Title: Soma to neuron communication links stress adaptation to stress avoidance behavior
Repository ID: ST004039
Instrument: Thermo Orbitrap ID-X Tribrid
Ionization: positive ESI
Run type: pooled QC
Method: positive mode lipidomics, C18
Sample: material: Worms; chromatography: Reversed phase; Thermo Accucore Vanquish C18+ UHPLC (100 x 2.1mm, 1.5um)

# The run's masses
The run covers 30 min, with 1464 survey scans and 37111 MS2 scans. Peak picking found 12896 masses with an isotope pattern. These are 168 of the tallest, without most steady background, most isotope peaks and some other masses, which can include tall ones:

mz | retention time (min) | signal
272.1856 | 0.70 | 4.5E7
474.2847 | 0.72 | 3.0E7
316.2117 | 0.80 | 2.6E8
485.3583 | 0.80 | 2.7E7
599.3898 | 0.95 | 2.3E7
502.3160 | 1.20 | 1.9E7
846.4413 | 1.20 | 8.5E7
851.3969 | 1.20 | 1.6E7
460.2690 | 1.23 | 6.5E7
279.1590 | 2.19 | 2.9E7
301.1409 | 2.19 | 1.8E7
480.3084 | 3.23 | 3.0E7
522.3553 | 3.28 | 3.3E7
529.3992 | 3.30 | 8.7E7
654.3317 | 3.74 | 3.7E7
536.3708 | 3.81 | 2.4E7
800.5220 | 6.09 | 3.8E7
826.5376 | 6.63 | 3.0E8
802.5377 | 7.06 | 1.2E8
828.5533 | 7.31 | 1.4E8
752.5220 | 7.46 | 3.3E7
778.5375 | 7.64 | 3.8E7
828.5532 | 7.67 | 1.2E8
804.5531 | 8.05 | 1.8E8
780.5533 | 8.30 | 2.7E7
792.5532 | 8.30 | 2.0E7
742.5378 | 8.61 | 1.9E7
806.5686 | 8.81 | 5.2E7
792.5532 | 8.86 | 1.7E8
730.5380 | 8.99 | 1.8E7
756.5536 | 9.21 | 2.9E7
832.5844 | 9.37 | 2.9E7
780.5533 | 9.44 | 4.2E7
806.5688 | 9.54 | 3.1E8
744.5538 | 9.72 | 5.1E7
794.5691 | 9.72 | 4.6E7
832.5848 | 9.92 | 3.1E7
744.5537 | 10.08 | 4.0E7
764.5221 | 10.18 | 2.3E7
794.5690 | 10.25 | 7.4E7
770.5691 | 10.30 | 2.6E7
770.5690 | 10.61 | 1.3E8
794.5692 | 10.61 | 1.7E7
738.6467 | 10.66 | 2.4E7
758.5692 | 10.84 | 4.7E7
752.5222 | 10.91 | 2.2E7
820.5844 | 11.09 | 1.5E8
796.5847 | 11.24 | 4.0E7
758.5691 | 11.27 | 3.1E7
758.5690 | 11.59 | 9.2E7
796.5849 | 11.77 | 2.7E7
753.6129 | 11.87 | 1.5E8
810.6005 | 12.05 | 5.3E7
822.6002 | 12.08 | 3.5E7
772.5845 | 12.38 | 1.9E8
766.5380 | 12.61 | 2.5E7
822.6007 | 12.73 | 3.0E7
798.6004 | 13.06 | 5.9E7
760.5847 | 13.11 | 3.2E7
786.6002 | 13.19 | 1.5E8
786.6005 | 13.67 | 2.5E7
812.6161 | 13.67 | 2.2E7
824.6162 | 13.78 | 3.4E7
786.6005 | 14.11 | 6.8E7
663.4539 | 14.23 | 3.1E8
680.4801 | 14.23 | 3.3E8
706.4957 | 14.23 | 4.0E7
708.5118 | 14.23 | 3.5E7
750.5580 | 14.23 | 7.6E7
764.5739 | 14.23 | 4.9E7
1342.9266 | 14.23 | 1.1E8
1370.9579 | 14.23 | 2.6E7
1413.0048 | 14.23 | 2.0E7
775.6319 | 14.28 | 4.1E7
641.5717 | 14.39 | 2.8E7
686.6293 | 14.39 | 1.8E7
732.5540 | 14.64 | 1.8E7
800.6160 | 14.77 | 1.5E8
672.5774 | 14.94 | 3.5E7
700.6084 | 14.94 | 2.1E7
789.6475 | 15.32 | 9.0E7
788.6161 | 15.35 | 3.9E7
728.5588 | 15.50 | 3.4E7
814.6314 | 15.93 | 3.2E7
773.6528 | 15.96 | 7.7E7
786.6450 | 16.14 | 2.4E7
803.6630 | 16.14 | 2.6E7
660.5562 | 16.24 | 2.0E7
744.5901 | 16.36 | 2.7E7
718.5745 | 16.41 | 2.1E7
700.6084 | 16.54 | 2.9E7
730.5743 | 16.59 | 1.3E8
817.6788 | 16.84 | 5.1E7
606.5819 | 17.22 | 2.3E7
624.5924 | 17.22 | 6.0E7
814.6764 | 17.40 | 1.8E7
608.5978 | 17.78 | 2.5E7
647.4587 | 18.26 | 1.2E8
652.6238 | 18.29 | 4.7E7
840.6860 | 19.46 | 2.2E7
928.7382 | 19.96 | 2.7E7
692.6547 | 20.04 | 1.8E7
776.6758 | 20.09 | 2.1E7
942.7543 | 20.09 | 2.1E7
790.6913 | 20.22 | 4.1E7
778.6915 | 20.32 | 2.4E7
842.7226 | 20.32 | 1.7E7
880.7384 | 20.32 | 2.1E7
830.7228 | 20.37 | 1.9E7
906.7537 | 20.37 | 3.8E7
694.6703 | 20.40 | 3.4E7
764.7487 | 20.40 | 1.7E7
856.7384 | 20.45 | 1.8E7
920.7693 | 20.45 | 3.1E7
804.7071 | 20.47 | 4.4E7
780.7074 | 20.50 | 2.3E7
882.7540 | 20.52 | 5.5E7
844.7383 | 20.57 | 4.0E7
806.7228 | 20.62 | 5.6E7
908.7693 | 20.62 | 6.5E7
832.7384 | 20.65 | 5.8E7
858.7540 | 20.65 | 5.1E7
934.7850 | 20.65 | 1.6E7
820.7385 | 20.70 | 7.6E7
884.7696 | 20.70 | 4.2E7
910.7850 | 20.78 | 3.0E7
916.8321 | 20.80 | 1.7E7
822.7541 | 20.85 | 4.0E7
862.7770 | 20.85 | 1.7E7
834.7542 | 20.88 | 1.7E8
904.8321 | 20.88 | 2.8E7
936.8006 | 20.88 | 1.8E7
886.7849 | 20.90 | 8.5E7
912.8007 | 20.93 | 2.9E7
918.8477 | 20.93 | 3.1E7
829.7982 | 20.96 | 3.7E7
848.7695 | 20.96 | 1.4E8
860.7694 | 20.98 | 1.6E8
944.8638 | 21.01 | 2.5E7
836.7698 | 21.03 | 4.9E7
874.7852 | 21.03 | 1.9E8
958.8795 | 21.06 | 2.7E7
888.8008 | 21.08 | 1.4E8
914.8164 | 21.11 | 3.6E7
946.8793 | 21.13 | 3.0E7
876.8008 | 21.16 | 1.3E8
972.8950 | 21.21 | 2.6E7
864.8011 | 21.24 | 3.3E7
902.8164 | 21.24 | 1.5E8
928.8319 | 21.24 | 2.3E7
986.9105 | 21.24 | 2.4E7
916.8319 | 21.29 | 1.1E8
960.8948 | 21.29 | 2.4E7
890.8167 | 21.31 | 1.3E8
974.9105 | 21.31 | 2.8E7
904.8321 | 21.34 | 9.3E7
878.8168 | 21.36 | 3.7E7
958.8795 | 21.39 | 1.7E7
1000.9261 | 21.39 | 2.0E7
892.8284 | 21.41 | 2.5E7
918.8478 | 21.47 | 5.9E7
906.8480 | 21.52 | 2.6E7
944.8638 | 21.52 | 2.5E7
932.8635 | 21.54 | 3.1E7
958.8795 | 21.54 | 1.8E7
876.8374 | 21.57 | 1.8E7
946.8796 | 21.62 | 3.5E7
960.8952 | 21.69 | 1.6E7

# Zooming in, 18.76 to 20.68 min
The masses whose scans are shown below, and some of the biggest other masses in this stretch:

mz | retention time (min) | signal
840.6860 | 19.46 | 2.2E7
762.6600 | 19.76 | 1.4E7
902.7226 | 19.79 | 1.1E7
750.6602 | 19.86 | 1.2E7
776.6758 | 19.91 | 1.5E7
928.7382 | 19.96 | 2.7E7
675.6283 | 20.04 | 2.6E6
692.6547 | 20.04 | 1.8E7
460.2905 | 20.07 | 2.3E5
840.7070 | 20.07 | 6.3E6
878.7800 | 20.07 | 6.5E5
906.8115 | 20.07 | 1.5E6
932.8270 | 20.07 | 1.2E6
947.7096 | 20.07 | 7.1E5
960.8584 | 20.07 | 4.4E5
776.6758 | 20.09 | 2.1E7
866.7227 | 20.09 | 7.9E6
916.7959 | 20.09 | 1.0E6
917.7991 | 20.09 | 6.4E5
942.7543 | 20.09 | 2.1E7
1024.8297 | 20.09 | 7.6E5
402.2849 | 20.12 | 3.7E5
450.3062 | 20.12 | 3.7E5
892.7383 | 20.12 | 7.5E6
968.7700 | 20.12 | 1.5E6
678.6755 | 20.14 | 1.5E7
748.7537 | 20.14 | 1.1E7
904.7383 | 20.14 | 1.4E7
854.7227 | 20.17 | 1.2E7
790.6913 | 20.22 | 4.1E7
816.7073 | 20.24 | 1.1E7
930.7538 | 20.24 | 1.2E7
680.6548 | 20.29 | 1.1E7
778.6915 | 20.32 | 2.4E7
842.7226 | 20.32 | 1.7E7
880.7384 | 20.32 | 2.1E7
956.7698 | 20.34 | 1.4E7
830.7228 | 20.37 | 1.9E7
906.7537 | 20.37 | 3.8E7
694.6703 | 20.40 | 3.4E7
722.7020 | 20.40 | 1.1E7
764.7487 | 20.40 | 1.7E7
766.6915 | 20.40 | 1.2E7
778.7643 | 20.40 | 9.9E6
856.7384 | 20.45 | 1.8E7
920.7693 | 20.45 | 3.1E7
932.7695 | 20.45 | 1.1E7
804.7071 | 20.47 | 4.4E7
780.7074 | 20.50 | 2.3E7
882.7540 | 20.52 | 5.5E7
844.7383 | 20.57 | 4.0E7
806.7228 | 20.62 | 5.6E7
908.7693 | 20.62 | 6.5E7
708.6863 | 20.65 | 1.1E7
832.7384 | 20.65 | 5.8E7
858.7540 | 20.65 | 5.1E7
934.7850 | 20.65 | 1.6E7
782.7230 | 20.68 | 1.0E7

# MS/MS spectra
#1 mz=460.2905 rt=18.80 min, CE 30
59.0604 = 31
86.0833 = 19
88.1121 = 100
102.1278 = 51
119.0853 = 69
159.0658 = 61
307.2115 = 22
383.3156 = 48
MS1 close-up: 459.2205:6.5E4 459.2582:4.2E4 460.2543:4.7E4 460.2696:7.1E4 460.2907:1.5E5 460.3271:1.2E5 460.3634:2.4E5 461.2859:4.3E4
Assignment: Small ions: 159.0658 C8H7N4+, 119.0853 C9H11+, 102.1278 C6H16N+, 88.1121 C5H14N+, 59.0604 C2H7N2+. The spectrum may be mixed.

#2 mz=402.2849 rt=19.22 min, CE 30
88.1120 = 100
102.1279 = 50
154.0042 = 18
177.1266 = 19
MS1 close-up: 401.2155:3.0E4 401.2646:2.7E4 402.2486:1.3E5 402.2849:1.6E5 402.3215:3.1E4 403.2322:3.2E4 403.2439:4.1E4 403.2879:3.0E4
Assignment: Ion formula probably C21H40NO6+. This scan alone may not settle the call. Confidence 0.88. The spectrum may be mixed.

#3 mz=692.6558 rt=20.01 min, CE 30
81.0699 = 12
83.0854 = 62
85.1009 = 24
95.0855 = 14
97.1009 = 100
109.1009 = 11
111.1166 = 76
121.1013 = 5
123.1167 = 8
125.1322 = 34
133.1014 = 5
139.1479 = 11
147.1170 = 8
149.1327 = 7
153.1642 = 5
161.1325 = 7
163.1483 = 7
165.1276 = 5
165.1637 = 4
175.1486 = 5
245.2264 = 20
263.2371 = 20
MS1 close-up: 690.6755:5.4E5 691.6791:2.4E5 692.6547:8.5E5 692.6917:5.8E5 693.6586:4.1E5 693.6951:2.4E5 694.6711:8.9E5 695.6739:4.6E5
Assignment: Assigned product ions: 263.2371 C18H31O+, 125.1322 C9H17+, 111.1166 C8H15+, 97.1009 C7H13+, 85.1009 C6H13+, 83.0854 C6H11+. Ion formula probably C44H86NO4+. Confidence 0.89.

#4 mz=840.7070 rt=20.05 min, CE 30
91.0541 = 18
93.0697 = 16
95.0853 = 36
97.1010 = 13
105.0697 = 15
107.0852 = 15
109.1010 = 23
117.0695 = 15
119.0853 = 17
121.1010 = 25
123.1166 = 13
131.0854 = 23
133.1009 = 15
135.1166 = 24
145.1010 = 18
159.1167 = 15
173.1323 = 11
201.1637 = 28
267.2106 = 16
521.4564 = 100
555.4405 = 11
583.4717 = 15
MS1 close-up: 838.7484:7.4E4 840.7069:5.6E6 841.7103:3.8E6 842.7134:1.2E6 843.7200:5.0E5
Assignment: Peaks explained: 521.4564 C33H61O4+, 201.1637 C15H21+, 95.0853 C7H11+. C53H94NO6+; most likely C53H90O6 as [M+NH4]+. No structure assigned. Confidence 0.97.

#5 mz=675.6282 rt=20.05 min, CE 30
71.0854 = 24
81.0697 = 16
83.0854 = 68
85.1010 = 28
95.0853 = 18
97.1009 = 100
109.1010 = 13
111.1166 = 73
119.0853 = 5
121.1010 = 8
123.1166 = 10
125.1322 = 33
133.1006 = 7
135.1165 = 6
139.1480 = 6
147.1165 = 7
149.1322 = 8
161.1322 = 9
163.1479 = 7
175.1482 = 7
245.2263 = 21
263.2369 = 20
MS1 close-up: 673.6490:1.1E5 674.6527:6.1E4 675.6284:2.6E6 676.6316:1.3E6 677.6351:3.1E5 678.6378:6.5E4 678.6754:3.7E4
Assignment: Fragments: 111.1166 C8H15+, 97.1009 C7H13+, 83.0854 C6H11+. Ion formula probably C44H83O4+. Confidence 0.55.

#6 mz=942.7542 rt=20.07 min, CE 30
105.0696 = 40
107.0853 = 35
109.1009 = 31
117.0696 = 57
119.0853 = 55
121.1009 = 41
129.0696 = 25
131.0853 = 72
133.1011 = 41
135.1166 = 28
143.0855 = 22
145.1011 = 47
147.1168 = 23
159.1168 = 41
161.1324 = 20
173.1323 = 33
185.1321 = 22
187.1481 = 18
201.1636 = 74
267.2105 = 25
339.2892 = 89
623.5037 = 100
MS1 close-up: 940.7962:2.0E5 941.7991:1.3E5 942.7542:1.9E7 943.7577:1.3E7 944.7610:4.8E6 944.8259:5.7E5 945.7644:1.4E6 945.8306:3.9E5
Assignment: Fragments: 623.5037 C41H67O4+, 339.2892 C21H39O3+, 201.1636 C15H21+. triacylglycerol; TG 58:11; C61H96O6; [M+NH4]+.

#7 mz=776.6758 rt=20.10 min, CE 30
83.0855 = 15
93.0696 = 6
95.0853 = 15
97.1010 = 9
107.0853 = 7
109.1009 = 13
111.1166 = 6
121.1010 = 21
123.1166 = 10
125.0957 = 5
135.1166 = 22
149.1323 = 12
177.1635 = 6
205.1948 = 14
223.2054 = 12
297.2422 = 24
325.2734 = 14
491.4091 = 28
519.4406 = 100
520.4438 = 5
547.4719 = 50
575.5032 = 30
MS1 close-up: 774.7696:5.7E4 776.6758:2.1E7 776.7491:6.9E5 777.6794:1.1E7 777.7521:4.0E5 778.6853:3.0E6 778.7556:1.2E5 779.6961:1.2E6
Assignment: [M+NH4]+ of TG 45:3, C48H86O6 (rule-based lipid annotation). Sum composition; the individual chains are not resolved.

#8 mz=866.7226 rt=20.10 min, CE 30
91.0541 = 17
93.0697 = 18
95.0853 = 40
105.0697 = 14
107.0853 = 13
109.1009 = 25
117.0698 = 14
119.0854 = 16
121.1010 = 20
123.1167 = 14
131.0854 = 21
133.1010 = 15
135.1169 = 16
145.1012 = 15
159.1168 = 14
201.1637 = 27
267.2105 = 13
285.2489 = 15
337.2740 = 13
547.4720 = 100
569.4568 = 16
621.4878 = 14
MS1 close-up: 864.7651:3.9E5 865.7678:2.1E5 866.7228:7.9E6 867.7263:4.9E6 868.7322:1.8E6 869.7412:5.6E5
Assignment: Assigned product ions: 547.4720 C35H63O4+, 95.0853 C7H11+. Level 3: TG 52:7 | C55H92O6 | [M+NH4]+.

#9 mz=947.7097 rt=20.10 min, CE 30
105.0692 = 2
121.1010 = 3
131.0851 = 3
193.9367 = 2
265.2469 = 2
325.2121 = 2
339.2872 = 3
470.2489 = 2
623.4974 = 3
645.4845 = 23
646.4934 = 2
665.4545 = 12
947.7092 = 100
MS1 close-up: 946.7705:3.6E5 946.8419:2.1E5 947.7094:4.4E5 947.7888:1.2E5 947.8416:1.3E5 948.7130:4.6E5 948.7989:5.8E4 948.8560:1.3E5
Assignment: Comes out with scan 6, and together they fit one molecule, C61H96O6, as [M+NH4]+ there and [M+Na]+ here. The ion is then C61H96NaO6+.

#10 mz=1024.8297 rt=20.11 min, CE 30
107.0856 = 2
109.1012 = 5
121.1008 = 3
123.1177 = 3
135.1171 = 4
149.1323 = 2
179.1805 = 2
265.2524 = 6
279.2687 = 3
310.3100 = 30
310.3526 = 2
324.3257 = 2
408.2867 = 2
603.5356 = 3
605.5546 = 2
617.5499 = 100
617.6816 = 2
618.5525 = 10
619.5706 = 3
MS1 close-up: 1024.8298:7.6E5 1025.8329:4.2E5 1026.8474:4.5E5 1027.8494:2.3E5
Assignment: C60H115NO9P+; most likely C60H114NO9P as [M+H]+. No structure assigned. Confidence 0.97.
Ranked candidates for C60H114NO9P [M+H]+:
CCCCCCCCC=CCCCCCCCC(=O)OC(COC(=O)CCCCCCCC=CCCCCCCCCC)COP(=O)(O)OCCNC(=O)CCCCCCCCCCCCCCCCC (in silico) (6%)
CCCCCCCCC=CCCCCCCCC(=O)OCC(COP(=O)(O)OCCNC(=O)CCCCCCCCCCCCCCCCC)OC(=O)CCCCCCCC=CCCCCCCCCC (in silico) (5%)
other (89%)

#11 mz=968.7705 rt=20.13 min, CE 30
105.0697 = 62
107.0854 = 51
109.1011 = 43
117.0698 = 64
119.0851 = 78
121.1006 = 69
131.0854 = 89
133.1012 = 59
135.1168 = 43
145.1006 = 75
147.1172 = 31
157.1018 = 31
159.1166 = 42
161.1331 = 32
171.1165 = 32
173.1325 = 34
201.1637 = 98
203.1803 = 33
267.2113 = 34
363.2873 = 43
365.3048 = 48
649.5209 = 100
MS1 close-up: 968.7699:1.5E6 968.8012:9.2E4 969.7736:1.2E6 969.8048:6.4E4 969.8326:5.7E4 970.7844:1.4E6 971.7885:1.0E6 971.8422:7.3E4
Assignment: The ion is C63H102NO6+. Confidence 1.00.

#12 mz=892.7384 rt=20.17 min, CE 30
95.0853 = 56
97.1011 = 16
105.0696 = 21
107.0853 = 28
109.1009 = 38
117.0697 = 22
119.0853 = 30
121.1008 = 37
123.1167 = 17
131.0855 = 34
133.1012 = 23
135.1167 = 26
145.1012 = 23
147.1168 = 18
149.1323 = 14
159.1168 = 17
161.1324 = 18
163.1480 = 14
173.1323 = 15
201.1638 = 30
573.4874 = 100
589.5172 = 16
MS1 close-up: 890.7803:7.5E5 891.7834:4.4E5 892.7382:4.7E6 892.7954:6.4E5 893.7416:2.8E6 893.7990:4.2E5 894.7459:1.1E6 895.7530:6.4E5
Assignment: Peaks explained: 573.4874 C37H65O4+, 121.1008 C9H13+, 109.1009 C8H13+, 95.0853 C7H11+. Level 3: TG 54:8 | C57H94O6 | [M+NH4]+. Only the total of carbons and double bonds is known.

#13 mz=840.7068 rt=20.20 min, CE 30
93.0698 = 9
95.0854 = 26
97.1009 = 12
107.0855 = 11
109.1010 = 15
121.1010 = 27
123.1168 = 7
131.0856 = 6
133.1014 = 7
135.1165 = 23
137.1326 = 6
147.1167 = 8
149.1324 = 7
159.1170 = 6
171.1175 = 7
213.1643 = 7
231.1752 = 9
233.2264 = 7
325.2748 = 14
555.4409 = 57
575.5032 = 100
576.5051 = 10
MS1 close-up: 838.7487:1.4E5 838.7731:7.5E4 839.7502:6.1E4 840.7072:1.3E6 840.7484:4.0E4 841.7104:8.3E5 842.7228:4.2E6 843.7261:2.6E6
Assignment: Ion formula probably C53H94NO6+.

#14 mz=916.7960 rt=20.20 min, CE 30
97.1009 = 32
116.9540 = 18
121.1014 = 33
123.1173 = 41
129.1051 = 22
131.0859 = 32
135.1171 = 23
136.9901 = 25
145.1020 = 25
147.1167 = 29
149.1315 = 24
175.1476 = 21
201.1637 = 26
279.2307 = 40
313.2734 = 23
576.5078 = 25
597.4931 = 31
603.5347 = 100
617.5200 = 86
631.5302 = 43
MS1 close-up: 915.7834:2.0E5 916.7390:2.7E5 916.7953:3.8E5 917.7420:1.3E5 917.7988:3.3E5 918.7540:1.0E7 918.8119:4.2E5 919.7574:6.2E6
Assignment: Ion formula probably C57H106NO7+. This scan alone may not settle the call. Confidence 0.82.

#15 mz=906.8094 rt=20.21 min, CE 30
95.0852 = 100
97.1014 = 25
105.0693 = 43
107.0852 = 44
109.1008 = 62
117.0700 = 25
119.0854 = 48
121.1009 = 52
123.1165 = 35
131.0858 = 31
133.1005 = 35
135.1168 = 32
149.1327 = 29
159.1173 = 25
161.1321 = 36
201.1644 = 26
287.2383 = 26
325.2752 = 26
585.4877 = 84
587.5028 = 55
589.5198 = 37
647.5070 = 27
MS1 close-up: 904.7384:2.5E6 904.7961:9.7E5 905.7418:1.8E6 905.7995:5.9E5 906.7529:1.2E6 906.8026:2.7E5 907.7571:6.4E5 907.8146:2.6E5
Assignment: Small ions: 121.1009 C9H13+, 119.0854 C9H11+, 109.1008 C8H13+, 107.0852 C8H11+, 95.0852 C7H11+. The spectrum may be mixed.

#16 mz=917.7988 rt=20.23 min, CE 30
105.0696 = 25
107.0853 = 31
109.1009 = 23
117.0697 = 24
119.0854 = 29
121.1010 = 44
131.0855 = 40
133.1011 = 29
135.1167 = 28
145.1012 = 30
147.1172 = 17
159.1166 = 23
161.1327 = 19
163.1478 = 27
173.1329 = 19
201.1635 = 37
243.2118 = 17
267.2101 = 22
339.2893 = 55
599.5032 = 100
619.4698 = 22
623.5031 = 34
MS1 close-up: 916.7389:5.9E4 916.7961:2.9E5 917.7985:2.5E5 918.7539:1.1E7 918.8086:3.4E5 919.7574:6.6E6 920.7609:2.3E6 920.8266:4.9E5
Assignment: Ion formula probably C57H106NO7+.

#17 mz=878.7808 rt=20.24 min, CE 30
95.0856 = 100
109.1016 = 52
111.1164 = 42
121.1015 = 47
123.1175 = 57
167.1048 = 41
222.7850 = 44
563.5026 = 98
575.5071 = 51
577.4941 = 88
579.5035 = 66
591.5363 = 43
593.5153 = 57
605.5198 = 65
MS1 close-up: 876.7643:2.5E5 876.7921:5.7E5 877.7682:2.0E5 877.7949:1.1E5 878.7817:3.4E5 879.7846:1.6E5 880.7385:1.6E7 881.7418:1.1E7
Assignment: The ion is C54H104NO7+. This scan alone may not settle the call. Confidence 0.95.

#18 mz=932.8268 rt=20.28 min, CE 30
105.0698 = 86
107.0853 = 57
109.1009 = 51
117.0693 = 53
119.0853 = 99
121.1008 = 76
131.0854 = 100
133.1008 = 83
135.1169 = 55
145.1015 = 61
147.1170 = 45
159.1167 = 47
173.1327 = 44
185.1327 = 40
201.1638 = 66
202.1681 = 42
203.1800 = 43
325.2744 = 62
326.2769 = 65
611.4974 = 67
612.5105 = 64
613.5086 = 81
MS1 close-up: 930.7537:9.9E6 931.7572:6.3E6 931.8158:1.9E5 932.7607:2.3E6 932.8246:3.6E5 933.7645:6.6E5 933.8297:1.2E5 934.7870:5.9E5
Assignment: Small ions: 133.1008 C10H13+, 131.0854 C10H11+, 121.1008 C9H13+, 119.0853 C9H11+, 105.0698 C8H9+. The spectrum may be mixed.

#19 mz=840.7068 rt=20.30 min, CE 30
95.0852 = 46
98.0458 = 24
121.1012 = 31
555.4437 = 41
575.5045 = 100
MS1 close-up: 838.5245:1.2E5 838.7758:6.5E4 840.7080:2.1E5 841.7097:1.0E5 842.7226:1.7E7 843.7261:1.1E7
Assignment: Ion formula probably C53H94NO6+. Confidence 0.71.

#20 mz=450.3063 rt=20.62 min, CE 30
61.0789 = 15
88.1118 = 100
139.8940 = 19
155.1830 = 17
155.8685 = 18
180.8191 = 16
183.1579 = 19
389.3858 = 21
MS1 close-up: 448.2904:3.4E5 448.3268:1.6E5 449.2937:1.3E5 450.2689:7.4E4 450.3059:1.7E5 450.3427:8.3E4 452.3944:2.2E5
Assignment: Ion formula probably C22H44NO8+. Another ion of the same compound would help confirm this. Some main peaks are unassigned, so the spectrum may be mixed.

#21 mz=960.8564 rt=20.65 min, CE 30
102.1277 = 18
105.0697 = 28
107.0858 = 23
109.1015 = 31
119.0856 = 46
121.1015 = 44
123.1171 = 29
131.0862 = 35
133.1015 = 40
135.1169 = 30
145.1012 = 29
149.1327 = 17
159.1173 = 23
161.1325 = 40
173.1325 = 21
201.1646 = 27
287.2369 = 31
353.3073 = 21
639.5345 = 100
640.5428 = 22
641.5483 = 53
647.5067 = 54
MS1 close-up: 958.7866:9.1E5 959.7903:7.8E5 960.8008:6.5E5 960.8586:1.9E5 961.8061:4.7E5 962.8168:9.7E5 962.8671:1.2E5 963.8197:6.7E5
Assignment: Small ions: 161.1325 C12H17+, 145.1012 C11H13+, 135.1169 C10H15+, 119.0856 C9H11+, 109.1015 C8H13+. The spectrum may be mixed.

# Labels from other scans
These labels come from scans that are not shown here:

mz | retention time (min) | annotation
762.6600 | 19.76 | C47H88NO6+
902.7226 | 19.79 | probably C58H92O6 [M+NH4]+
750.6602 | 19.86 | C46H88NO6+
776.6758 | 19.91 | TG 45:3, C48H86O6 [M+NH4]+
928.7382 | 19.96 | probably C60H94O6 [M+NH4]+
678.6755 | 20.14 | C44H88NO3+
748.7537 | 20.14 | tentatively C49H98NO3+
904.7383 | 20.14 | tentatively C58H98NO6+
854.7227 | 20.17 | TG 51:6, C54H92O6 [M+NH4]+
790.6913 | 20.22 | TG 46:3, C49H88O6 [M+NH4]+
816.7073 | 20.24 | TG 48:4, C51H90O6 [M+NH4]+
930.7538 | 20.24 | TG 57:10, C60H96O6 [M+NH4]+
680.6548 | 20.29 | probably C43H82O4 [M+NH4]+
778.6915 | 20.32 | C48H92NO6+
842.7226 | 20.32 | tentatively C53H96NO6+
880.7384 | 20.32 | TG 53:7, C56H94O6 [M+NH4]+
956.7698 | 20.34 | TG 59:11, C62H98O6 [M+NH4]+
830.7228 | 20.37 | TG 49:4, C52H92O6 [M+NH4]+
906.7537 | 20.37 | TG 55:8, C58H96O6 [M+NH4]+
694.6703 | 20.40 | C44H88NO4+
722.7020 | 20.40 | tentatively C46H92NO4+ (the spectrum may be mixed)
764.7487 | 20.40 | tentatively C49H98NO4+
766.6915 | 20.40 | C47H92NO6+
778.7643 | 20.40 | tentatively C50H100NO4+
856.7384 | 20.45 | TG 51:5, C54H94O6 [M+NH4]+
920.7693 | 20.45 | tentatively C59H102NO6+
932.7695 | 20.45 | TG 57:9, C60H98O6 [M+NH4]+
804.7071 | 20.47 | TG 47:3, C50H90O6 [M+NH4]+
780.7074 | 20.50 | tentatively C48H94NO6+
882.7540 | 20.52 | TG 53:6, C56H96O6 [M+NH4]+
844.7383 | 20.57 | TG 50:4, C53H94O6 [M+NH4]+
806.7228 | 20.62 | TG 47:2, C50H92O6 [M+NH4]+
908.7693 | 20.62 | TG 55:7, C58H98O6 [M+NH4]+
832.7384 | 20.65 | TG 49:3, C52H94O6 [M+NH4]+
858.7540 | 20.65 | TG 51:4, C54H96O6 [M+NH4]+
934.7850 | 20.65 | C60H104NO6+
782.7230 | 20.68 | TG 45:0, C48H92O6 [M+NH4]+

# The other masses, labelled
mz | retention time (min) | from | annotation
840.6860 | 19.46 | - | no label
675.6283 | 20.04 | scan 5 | tentatively C44H83O4+
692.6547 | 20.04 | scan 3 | tentatively C44H86NO4+
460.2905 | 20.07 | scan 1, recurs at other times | no label (perhaps background, or a peak's tail)
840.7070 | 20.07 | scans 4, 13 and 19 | probably C53H90O6 [M+NH4]+
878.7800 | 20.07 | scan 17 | probably C54H104NO7+
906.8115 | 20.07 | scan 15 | no label
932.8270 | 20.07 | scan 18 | no label
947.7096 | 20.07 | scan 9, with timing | probably [M+Na]+ of the molecule that gives 942.7543 (TG 58:11)
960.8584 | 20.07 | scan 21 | no label
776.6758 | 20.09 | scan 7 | TG 45:3, C48H86O6 [M+NH4]+
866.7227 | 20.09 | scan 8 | TG 52:7, C55H92O6 [M+NH4]+
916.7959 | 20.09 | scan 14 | tentatively C57H106NO7+
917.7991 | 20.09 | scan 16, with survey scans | probably an isotope peak of 916.7959
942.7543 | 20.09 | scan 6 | TG 58:11, C61H96O6 [M+NH4]+
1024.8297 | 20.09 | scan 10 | probably C60H114NO9P [M+H]+
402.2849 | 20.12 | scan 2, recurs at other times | tentatively C21H40NO6+ (the spectrum may be mixed) (perhaps background, or a peak's tail)
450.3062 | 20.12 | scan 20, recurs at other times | tentatively C22H44NO8+ (the spectrum may be mixed) (perhaps background, or a peak's tail)
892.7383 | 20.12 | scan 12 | TG 54:8, C57H94O6 [M+NH4]+
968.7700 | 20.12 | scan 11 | C63H102NO6+
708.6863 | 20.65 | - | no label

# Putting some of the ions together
- At 20.09 min, 2 masses probably come from one molecule, TG 58:11 (C61H96O6): 942.7543 [M+NH4]+ and 947.7096 [M+Na]+.